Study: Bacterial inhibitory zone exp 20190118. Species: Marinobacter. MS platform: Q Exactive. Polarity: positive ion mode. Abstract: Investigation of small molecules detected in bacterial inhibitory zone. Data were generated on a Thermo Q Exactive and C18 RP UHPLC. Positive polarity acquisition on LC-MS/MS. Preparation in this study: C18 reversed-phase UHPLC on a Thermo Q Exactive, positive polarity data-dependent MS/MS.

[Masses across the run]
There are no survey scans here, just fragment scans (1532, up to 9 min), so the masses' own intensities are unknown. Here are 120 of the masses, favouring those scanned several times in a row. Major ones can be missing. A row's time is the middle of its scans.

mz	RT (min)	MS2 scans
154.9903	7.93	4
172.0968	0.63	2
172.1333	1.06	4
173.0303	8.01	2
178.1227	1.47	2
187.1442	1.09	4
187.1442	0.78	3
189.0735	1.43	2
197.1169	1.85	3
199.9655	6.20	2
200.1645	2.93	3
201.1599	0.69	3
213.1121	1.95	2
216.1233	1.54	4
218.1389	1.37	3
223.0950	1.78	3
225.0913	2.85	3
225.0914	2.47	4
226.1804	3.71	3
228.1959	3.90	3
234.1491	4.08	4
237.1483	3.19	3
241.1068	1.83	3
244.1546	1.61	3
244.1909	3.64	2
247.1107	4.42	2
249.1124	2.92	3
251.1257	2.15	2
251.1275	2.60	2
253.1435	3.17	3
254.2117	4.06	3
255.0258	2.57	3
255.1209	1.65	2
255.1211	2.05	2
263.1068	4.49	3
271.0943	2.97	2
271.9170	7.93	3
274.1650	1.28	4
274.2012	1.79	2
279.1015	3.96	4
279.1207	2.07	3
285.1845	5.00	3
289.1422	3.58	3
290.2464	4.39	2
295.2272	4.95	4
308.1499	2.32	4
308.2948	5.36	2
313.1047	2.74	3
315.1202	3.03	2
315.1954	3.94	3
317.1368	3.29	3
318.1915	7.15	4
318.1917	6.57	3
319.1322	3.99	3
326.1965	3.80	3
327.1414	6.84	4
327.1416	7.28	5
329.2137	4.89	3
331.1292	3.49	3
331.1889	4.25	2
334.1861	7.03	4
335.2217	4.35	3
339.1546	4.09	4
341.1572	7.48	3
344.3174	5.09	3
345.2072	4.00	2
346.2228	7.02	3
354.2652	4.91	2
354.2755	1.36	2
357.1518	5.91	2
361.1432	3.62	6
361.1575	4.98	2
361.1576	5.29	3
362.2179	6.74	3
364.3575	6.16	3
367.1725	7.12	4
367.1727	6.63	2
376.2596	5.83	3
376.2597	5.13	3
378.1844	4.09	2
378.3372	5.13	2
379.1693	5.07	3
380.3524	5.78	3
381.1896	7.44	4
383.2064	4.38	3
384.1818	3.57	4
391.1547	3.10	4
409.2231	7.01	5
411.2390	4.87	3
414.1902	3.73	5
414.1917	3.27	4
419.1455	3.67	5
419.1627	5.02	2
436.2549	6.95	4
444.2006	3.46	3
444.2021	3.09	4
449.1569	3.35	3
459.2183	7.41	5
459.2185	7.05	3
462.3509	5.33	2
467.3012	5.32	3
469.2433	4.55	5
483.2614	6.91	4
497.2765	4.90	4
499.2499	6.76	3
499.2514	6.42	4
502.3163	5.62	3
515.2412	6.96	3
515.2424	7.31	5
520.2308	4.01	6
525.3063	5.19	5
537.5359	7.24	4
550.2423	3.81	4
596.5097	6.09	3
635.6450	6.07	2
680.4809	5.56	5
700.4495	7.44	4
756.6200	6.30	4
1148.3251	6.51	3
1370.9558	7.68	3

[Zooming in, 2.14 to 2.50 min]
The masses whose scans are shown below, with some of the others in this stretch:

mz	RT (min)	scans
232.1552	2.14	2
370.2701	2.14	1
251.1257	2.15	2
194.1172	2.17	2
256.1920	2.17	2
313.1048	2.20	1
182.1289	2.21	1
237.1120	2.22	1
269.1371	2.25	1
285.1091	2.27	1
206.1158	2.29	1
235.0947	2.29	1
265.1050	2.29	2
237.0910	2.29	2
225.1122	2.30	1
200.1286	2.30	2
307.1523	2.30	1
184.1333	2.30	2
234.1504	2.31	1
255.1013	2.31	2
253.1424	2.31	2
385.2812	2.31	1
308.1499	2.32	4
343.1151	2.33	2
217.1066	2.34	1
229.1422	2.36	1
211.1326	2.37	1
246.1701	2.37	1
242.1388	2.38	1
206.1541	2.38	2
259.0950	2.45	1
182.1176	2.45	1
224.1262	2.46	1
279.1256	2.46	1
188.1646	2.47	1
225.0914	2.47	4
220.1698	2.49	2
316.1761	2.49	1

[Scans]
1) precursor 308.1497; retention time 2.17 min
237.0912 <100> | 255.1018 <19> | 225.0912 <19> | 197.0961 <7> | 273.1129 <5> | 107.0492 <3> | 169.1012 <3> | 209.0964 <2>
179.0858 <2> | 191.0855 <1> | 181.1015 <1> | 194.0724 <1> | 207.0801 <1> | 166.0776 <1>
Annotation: Composition C16H22NO5+; not identified further. Confidence 1.00.
Assigned peaks:
- m/z 197.0961 C14H13O+
- m/z 225.0912 C15H13O2+
- m/z 237.0912 C16H13O2+
- m/z 255.1018 C16H15O3+ (2 H2O + NH3 lost)
- m/z 273.1129 C16H17O4+ (H2O + NH3 lost)
Candidates for C16H18O5 [M+NH4]+, with the chance of each:
- OCc1cc(Cc2cc(CO)c(O)c(CO)c2)ccc1O: 13%
- OCc1cc(Cc2cccc(CO)c2O)cc(CO)c1O: 8%
- OCc1cc(CO)c(O)c(Cc2cccc(CO)c2O)c1: 8%
- OCc1cccc(Oc2cccc(CO)c2CO)c1CO: 3%
- other: 68%

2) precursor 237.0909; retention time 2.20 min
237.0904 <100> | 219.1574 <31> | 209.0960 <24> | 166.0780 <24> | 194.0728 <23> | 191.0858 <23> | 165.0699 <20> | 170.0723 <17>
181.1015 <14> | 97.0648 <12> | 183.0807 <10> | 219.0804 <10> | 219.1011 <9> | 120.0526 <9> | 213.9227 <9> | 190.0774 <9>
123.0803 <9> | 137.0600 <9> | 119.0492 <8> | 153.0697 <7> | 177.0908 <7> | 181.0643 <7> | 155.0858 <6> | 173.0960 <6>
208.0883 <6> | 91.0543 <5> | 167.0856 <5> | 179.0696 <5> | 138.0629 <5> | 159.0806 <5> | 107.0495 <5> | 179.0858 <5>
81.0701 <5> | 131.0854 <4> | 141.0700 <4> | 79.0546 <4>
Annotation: Composition C16H13O2+; not identified further. Confidence 1.00.
Assigned peaks:
- m/z 79.0546 C6H7+
- m/z 91.0543 C7H7+
- m/z 107.0495 C7H7O+
- m/z 119.0492 C8H7O+
- m/z 137.0600 C8H9O2+
- m/z 141.0700 C11H9+ (C5H4O2 lost)
- m/z 153.0697 C12H9+ (C4H4O2 lost)
- m/z 155.0858 C12H11+ (C4H2O2 lost)
- m/z 165.0699 C13H9+ (C3H4O2 lost)
- m/z 167.0856 C13H11+ (C3H2O2 lost)
- m/z 179.0858 C14H11+ (C2H2O2 lost)
- m/z 181.0643 C13H9O+ (C3H4O lost)
- m/z 181.1015 C14H13+ (C2O2 lost)
- m/z 183.0807 C13H11O+ (C3H2O lost)
- m/z 191.0858 C15H11+ (CH2O2 lost)
- m/z 209.0960 C15H13O+ (CO lost)
- m/z 219.0804 C16H11O+ (H2O lost)
- m/z 237.0904 precursor

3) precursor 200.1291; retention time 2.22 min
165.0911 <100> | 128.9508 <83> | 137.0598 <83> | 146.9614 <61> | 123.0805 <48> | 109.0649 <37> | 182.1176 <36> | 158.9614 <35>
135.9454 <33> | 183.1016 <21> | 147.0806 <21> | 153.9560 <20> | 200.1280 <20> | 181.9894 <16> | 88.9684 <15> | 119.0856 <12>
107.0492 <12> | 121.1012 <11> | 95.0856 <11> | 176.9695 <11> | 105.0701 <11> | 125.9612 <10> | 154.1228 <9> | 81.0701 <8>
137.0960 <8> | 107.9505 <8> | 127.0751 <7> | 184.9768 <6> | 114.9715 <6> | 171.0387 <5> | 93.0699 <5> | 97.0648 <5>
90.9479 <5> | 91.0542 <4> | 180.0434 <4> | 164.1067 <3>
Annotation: Ion formula probably C10H18NO3+. Confidence 0.87.
Assigned peaks:
- m/z 81.0701 C6H9+
- m/z 93.0699 C7H9+
- m/z 95.0856 C7H11+
- m/z 97.0648 C6H9O+
- m/z 105.0701 C8H9+
- m/z 107.0492 C7H7O+
- m/z 109.0649 C7H9O+ (C3H9NO2 lost)
- m/z 119.0856 C9H11+
- m/z 121.1012 C9H13+ (CH5NO3 lost)
- m/z 123.0805 C8H11O+ (C2H7NO2 lost)
- m/z 127.0751 C7H11O2+ (C3H7NO lost)
- m/z 137.0598 C8H9O2+
- m/z 137.0960 C9H13O+ (CH5NO2 lost)
- m/z 147.0806 C10H11O+ (2 H2O + NH3 lost)
- m/z 154.1228 C9H16NO+ (CH2O2 lost)
- m/z 165.0911 C10H13O2+ (H2O + NH3 lost)
- m/z 182.1176 C10H16NO2+ (H2O lost)
- m/z 183.1016 C10H15O3+ (NH3 lost)
- m/z 200.1280 precursor

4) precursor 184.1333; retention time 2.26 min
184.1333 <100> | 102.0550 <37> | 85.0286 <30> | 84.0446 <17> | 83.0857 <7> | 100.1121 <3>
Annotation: Likely formula C10H17NO2 ([M+H]+, ion C10H18NO2+). Confidence 0.96.
Assigned peaks:
- m/z 83.0857 C6H11+
- m/z 84.0446 C4H6NO+
- m/z 85.0286 C4H5O2+ (C6H13N lost)
- m/z 100.1121 C6H14N+ (C4H4O2 lost)
- m/z 102.0550 C4H8NO2+ (C6H10 lost)
- m/z 184.1333 precursor
Candidates for C10H17NO2 [M+H]+, with the chance of each:
- N-cyclohexyl-3-oxobutanamide, CC(=O)CC(=O)NC1CCCCC1: 8%
- 4-(cyclohexylamino)but-2-enoic acid, O=C(O)C=CCNC1CCCCC1: 6%
- other: 86%

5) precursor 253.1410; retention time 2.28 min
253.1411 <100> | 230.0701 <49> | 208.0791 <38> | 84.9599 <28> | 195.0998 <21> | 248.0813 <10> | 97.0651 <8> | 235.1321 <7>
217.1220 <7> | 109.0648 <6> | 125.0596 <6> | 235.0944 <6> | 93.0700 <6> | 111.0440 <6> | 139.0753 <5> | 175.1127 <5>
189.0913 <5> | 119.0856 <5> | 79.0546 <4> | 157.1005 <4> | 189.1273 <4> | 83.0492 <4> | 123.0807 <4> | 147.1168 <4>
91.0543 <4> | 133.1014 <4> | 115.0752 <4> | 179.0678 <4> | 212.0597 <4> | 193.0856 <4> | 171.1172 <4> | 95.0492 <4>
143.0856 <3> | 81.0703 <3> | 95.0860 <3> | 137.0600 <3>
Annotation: Likely formula C12H22O4 ([M+Na]+, ion C12H22NaO4+).

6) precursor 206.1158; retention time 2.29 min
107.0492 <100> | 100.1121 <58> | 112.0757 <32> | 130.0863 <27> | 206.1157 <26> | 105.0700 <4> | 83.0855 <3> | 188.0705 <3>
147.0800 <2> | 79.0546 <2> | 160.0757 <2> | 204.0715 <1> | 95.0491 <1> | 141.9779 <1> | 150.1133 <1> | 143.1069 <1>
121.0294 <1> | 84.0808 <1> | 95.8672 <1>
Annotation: Appears at about the same time as scan 4, and together they fit one molecule, C10H17NO2, as [M+H]+ there and [M+Na]+ here. That would make the ion C10H17NNaO2+.
Assigned peaks:
- m/z 100.1121 C6H14N+
- m/z 105.0700 C8H9+
- m/z 107.0492 C7H7O+
- m/z 112.0757 C6H10NO+ (C4H7NaO lost)
- m/z 130.0863 C6H12NO2+ (C4H5Na lost)
- m/z 206.1157 precursor

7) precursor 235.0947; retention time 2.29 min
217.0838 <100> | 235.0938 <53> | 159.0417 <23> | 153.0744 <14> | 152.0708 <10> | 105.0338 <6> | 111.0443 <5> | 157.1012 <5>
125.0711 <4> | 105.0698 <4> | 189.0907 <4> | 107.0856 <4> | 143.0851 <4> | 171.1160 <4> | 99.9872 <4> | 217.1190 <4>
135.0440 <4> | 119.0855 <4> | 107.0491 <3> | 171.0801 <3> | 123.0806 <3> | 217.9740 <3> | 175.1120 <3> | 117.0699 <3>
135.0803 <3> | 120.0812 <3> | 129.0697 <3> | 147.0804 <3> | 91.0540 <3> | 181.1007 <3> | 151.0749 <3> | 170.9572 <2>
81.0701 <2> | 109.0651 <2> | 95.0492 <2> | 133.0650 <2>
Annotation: Ion formula probably C11H16NaO4+. This ion alone may not settle the call. Confidence 0.65.
Assigned peaks:
- m/z 105.0338 C7H5O+
- m/z 105.0698 C8H9+
- m/z 107.0856 C8H11+
- m/z 111.0443 C6H7O2+
- m/z 159.0417 C8H8NaO2+ (C3H8O2 lost)
- m/z 217.0838 C11H14NaO3+ (H2O lost)
- m/z 235.0938 precursor

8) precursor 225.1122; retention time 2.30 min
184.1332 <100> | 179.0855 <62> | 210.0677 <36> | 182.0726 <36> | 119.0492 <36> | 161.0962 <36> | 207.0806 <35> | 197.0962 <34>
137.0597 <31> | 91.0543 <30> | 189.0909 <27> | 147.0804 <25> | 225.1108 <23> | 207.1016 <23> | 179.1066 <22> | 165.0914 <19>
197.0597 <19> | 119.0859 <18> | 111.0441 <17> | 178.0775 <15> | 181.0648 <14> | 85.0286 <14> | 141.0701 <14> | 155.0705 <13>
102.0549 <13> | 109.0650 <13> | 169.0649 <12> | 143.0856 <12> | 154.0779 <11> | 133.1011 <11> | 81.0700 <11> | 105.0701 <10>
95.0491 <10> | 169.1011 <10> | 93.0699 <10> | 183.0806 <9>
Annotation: Likely formula C12H16O4 ([M+H]+, ion C12H17O4+). Confidence 0.93.
Assigned peaks:
- m/z 81.0700 C6H9+
- m/z 85.0286 C4H5O2+
- m/z 91.0543 C7H7+
- m/z 93.0699 C7H9+
- m/z 95.0491 C6H7O+
- m/z 105.0701 C8H9+
- m/z 109.0650 C7H9O+
- m/z 111.0441 C6H7O2+
- m/z 119.0492 C8H7O+
- m/z 119.0859 C9H11+
- m/z 133.1011 C10H13+ (C2H4O4 lost)
- m/z 137.0597 C8H9O2+ (C4H8O2 lost)
- m/z 141.0701 C11H9+
- m/z 143.0856 C11H11+
- m/z 147.0804 C10H11O+ (C2H6O3 lost)
- m/z 155.0705 C8H11O3+ (C4H6O lost)
- m/z 161.0962 C11H13O+ (CH2O2 + H2O lost)
- m/z 165.0914 C10H13O2+ (C2H4O2 lost)
- m/z 179.1066 C11H15O2+ (CH2O2 lost)
- m/z 189.0909 C12H13O2+ (2 H2O lost)
- m/z 207.1016 C12H15O3+ (H2O lost)
- m/z 225.1108 precursor

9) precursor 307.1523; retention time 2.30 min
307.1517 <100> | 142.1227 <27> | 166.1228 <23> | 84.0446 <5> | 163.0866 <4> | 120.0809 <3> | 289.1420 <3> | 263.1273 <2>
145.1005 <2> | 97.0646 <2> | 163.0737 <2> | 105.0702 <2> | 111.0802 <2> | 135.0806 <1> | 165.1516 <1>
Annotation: Losses from the precursor: H2O to 289.1420. By mass alone: 120.0809 C8H10N+, 105.0702 C8H9+, 84.0446 C4H6NO+. Often a marker: 84.0446 (glutamate or glutamine fragment); isomers are possible.

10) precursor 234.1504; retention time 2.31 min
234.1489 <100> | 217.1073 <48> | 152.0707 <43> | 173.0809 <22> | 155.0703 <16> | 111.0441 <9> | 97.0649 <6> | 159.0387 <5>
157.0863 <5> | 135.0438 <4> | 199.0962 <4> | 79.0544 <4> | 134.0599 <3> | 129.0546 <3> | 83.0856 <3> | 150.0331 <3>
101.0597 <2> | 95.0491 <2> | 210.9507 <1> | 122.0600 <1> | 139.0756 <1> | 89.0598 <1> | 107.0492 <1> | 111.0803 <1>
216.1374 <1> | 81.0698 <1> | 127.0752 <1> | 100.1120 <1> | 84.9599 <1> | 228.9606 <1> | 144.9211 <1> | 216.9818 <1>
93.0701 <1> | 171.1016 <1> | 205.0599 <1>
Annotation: Composition C14H20NO2+; not identified further.

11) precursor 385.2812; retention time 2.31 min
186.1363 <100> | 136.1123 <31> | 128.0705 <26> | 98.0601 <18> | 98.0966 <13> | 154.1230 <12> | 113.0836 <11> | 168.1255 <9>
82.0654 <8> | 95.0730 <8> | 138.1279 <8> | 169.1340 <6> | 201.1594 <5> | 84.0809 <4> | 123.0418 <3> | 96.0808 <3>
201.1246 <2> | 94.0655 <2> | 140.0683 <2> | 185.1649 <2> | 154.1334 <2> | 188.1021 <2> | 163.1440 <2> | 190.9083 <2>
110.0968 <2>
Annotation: Candidate ion formulas, none certain: C19H37N4O4+, score 0.14. By mass alone: 138.1279 C9H16N+, 136.1123 C9H14N+, 98.0966 C6H12N+, 82.0654 C5H8N+.

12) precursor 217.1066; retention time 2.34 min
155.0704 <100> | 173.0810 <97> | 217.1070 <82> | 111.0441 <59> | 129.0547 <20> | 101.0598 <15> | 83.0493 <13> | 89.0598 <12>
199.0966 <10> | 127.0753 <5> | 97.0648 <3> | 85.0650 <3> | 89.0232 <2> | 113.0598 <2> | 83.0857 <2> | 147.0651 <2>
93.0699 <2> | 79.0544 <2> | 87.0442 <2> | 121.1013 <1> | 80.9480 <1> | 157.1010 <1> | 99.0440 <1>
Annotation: Composition C10H17O5+; not identified further. Confidence 0.99.
Assigned peaks:
- m/z 83.0493 C5H7O+
- m/z 89.0598 C4H9O2+
- m/z 101.0598 C5H9O2+
- m/z 111.0441 C6H7O2+
- m/z 127.0753 C7H11O2+ (C3H6O3 lost)
- m/z 129.0547 C6H9O3+ (C4H8O2 lost)
- m/z 155.0704 C8H11O3+ (C2H6O2 lost)
- m/z 173.0810 C8H13O4+ (C2H4O lost)
- m/z 199.0966 C10H15O4+ (H2O lost)
- m/z 217.1070 precursor

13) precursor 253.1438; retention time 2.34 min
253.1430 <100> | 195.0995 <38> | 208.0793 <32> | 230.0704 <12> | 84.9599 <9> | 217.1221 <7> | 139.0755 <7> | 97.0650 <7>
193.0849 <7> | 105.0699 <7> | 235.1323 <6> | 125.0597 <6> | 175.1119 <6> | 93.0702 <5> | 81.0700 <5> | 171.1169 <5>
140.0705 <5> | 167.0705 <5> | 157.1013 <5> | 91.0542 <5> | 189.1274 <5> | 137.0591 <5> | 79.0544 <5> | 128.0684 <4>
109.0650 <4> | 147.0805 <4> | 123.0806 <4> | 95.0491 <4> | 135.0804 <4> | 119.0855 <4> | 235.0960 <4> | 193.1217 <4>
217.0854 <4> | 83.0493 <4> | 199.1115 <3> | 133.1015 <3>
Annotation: Likely formula C12H22O4 ([M+Na]+, ion C12H22NaO4+). Confidence 0.82.
Assigned peaks:
- m/z 79.0544 C6H7+
- m/z 81.0700 C6H9+
- m/z 83.0493 C5H7O+
- m/z 91.0542 C7H7+
- m/z 93.0702 C7H9+
- m/z 95.0491 C6H7O+
- m/z 97.0650 C6H9O+
- m/z 105.0699 C8H9+
- m/z 109.0650 C7H9O+
- m/z 119.0855 C9H11+
- m/z 123.0806 C8H11O+
- m/z 125.0597 C7H9O2+
- m/z 133.1015 C10H13+
- m/z 135.0804 C9H11O+
- m/z 137.0591 C8H9O2+
- m/z 139.0755 C8H11O2+
- m/z 147.0805 C10H11O+
- m/z 157.1013 C12H13+
- m/z 175.1119 C12H15O+
- m/z 193.0849 C9H14NaO3+ (C3H8O lost)
- m/z 195.0995 C9H16NaO3+ (C3H6O lost)
- m/z 235.1323 C12H20NaO3+ (H2O lost)
- m/z 253.1430 precursor

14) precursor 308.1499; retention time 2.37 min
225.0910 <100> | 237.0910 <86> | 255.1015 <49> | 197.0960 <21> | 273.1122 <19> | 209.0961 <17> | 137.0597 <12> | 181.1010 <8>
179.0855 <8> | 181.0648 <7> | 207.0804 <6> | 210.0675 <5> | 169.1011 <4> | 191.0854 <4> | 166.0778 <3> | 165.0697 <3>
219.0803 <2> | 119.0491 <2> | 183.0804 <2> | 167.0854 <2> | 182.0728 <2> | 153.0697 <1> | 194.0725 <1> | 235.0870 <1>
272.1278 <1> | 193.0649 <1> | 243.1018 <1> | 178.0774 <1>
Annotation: Composition C16H22NO5+; not identified further. Confidence 1.00.
Assigned peaks:
- m/z 137.0597 C8H9O2+
- m/z 169.1011 C13H13+
- m/z 179.0855 C14H11+
- m/z 181.0648 C13H9O+
- m/z 181.1010 C14H13+
- m/z 197.0960 C14H13O+
- m/z 207.0804 C15H11O+
- m/z 209.0961 C15H13O+
- m/z 225.0910 C15H13O2+
- m/z 237.0910 C16H13O2+
- m/z 255.1015 C16H15O3+ (2 H2O + NH3 lost)
- m/z 273.1122 C16H17O4+ (H2O + NH3 lost)
Candidates for C16H18O5 [M+NH4]+, with the chance of each:
- OCc1cc(Cc2cc(CO)c(O)c(CO)c2)ccc1O: 13%
- OCc1cc(Cc2cccc(CO)c2O)cc(CO)c1O: 8%
- OCc1cc(CO)c(O)c(Cc2cccc(CO)c2O)c1: 8%
- OCc1cccc(Oc2cccc(CO)c2CO)c1CO: 3%
- other: 68%

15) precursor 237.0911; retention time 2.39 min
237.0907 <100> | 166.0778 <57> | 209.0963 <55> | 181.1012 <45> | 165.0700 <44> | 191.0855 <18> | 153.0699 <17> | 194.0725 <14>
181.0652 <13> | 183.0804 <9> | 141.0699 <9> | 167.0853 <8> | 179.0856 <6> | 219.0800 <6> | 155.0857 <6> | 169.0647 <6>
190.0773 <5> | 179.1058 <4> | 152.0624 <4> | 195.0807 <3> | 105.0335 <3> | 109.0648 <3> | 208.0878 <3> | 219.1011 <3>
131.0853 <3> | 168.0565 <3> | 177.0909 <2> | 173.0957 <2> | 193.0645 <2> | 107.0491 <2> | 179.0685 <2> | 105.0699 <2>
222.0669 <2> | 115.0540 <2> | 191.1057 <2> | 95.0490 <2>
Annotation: Composition C16H13O2+; not identified further. Confidence 1.00.
Assigned peaks:
- m/z 105.0335 C7H5O+
- m/z 141.0699 C11H9+ (C5H4O2 lost)
- m/z 153.0699 C12H9+ (C4H4O2 lost)
- m/z 155.0857 C12H11+ (C4H2O2 lost)
- m/z 165.0700 C13H9+ (C3H4O2 lost)
- m/z 167.0853 C13H11+ (C3H2O2 lost)
- m/z 169.0647 C12H9O+ (C4H4O lost)
- m/z 179.0856 C14H11+ (C2H2O2 lost)
- m/z 181.0652 C13H9O+ (C3H4O lost)
- m/z 181.1012 C14H13+ (C2O2 lost)
- m/z 183.0804 C13H11O+ (C3H2O lost)
- m/z 191.0855 C15H11+ (CH2O2 lost)
- m/z 195.0807 C14H11O+ (C2H2O lost)
- m/z 209.0963 C15H13O+ (CO lost)
- m/z 219.0800 C16H11O+ (H2O lost)
- m/z 237.0907 precursor

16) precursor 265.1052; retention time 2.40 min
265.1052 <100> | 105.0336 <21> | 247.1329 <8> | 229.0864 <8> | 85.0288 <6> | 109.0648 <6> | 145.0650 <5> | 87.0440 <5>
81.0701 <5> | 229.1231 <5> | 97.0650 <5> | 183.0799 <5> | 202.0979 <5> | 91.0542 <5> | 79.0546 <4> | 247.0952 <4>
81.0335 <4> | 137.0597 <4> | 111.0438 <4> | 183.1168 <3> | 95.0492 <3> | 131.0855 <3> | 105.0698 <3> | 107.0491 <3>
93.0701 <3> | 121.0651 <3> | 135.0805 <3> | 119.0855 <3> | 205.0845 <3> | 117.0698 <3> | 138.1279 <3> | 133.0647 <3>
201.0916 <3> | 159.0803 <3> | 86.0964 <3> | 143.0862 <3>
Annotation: Losses from the precursor: H2O to 247.0952, C2H4O2 to 205.0845, C5H8O4 to 133.0647. By mass alone: 143.0862 C11H11+, 131.0855 C10H11+, 119.0855 C9H11+, 93.0701 C7H9+, 91.0542 C7H7+, 87.0440 C4H7O2+, 86.0964 C5H12N+, 85.0288 C4H5O2+, 81.0701 C6H9+, 79.0546 C6H7+. Often a marker: 91.0542 (benzyl or tropylium); isomers are possible.

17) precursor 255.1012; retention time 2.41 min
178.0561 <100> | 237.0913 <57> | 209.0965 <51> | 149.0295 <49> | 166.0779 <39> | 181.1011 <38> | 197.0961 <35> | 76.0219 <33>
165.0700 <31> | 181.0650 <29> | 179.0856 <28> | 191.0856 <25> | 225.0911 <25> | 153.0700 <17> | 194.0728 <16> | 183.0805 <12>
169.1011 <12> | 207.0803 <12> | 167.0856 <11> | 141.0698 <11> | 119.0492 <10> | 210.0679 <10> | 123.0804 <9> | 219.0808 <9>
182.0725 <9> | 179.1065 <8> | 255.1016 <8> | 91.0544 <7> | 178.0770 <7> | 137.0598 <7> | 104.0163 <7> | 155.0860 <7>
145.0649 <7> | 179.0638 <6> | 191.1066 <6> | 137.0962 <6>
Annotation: Composition C16H15O3+; not identified further. Confidence 0.99.
Assigned peaks:
- m/z 91.0544 C7H7+
- m/z 119.0492 C8H7O+
- m/z 123.0804 C8H11O+
- m/z 137.0598 C8H9O2+
- m/z 141.0698 C11H9+
- m/z 145.0649 C10H9O+
- m/z 153.0700 C12H9+
- m/z 155.0860 C12H11+
- m/z 165.0700 C13H9+ (C3H6O3 lost)
- m/z 167.0856 C13H11+ (C3H4O3 lost)
- m/z 169.1011 C13H13+ (C3H2O3 lost)
- m/z 179.0856 C14H11+ (C2H4O3 lost)
- m/z 181.0650 C13H9O+ (C3H6O2 lost)
- m/z 181.1011 C14H13+ (C2H2O3 lost)
- m/z 183.0805 C13H11O+ (C3H4O2 lost)
- m/z 191.0856 C15H11+ (CH2O2 + H2O lost)
- m/z 197.0961 C14H13O+ (C2H2O2 lost)
- m/z 207.0803 C15H11O+ (CH4O2 lost)
- m/z 209.0965 C15H13O+ (CH2O2 lost)
- m/z 219.0808 C16H11O+ (2 H2O lost)
- m/z 225.0911 C15H13O2+ (CH2O lost)
- m/z 237.0913 C16H13O2+ (H2O lost)
- m/z 255.1016 precursor

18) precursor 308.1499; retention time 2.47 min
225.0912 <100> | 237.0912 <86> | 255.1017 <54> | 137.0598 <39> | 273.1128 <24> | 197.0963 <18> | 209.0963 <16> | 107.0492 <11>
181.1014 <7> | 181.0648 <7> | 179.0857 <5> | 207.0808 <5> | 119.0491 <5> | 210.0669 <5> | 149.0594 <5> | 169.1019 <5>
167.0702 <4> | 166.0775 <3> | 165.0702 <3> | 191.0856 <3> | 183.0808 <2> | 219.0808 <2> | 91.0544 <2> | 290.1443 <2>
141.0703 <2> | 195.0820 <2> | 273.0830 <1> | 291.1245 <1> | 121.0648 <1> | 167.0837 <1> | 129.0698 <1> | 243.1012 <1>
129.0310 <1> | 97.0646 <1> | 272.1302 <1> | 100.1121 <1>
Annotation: Composition C16H22NO5+; not identified further. Confidence 1.00.
Assigned peaks:
- m/z 107.0492 C7H7O+
- m/z 119.0491 C8H7O+
- m/z 137.0598 C8H9O2+
- m/z 149.0594 C9H9O2+
- m/z 167.0702 C9H11O3+
- m/z 169.1019 C13H13+
- m/z 179.0857 C14H11+
- m/z 181.0648 C13H9O+
- m/z 181.1014 C14H13+
- m/z 197.0963 C14H13O+
- m/z 207.0808 C15H11O+
- m/z 209.0963 C15H13O+
- m/z 225.0912 C15H13O2+
- m/z 237.0912 C16H13O2+
- m/z 255.1017 C16H15O3+ (2 H2O + NH3 lost)
- m/z 273.1128 C16H17O4+ (H2O + NH3 lost)
Candidates for C16H18O5 [M+NH4]+, with the chance of each:
- OCc1cc(Cc2cc(CO)c(O)c(CO)c2)ccc1O: 13%
- OCc1cc(Cc2cccc(CO)c2O)cc(CO)c1O: 8%
- OCc1cc(CO)c(O)c(Cc2cccc(CO)c2O)c1: 8%
- OCc1cccc(Oc2cccc(CO)c2CO)c1CO: 3%
- other: 68%

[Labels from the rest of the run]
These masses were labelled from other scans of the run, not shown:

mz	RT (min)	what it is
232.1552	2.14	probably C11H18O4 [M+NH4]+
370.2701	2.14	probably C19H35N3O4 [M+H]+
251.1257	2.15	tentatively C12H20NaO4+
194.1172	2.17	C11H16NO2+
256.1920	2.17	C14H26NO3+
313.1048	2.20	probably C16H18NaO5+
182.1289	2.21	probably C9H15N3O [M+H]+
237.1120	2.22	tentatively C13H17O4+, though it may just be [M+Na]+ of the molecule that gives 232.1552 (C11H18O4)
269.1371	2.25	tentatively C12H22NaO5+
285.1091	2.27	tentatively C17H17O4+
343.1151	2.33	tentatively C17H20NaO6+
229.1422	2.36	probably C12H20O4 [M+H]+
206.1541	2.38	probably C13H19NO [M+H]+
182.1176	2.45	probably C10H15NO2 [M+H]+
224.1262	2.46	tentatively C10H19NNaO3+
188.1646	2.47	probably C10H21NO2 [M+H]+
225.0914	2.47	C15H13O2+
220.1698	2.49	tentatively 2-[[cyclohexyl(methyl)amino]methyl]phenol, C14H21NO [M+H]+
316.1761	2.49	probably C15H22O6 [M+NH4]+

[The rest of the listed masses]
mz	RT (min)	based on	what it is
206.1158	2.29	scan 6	probably C10H17NO2 [M+Na]+
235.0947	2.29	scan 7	tentatively C11H16NaO4+
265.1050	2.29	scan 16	unassigned
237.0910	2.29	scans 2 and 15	C16H13O2+
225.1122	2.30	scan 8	probably C12H16O4 [M+H]+
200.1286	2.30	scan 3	tentatively C10H18NO3+
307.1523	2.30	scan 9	unassigned
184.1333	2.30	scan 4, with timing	probably [M+H]+ of the molecule that gives 206.1158 (C10H17NO2)
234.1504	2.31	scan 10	probably C14H20NO2+
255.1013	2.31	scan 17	C16H15O3+
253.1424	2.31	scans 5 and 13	probably C12H22O4 [M+Na]+
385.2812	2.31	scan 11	unassigned
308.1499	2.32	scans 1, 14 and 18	C16H22NO5+
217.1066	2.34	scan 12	C10H17O5+
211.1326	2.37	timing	probably [M+H-H2O]+ of the molecule that gives 229.1422 (C12H20O4)
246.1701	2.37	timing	probably [M+NH4]+ of the molecule that gives 229.1422 (C12H20O4)
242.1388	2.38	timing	probably [M+NH4]+ of the molecule that gives 225.1122 (C12H16O4)
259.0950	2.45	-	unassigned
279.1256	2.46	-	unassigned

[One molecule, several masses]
- At 2.29 min, 2 masses probably come from one molecule, C10H17NO2: 206.1158 [M+Na]+ and 184.1333 [M+H]+.
- At 2.30 min, 2 masses probably come from one molecule, C12H16O4: 225.1122 [M+H]+ and 242.1388 [M+NH4]+.
- At 2.36 min, 3 masses probably come from one molecule, C12H20O4: 229.1422 [M+H]+, 246.1701 [M+NH4]+ and 211.1326 [M+H-H2O]+.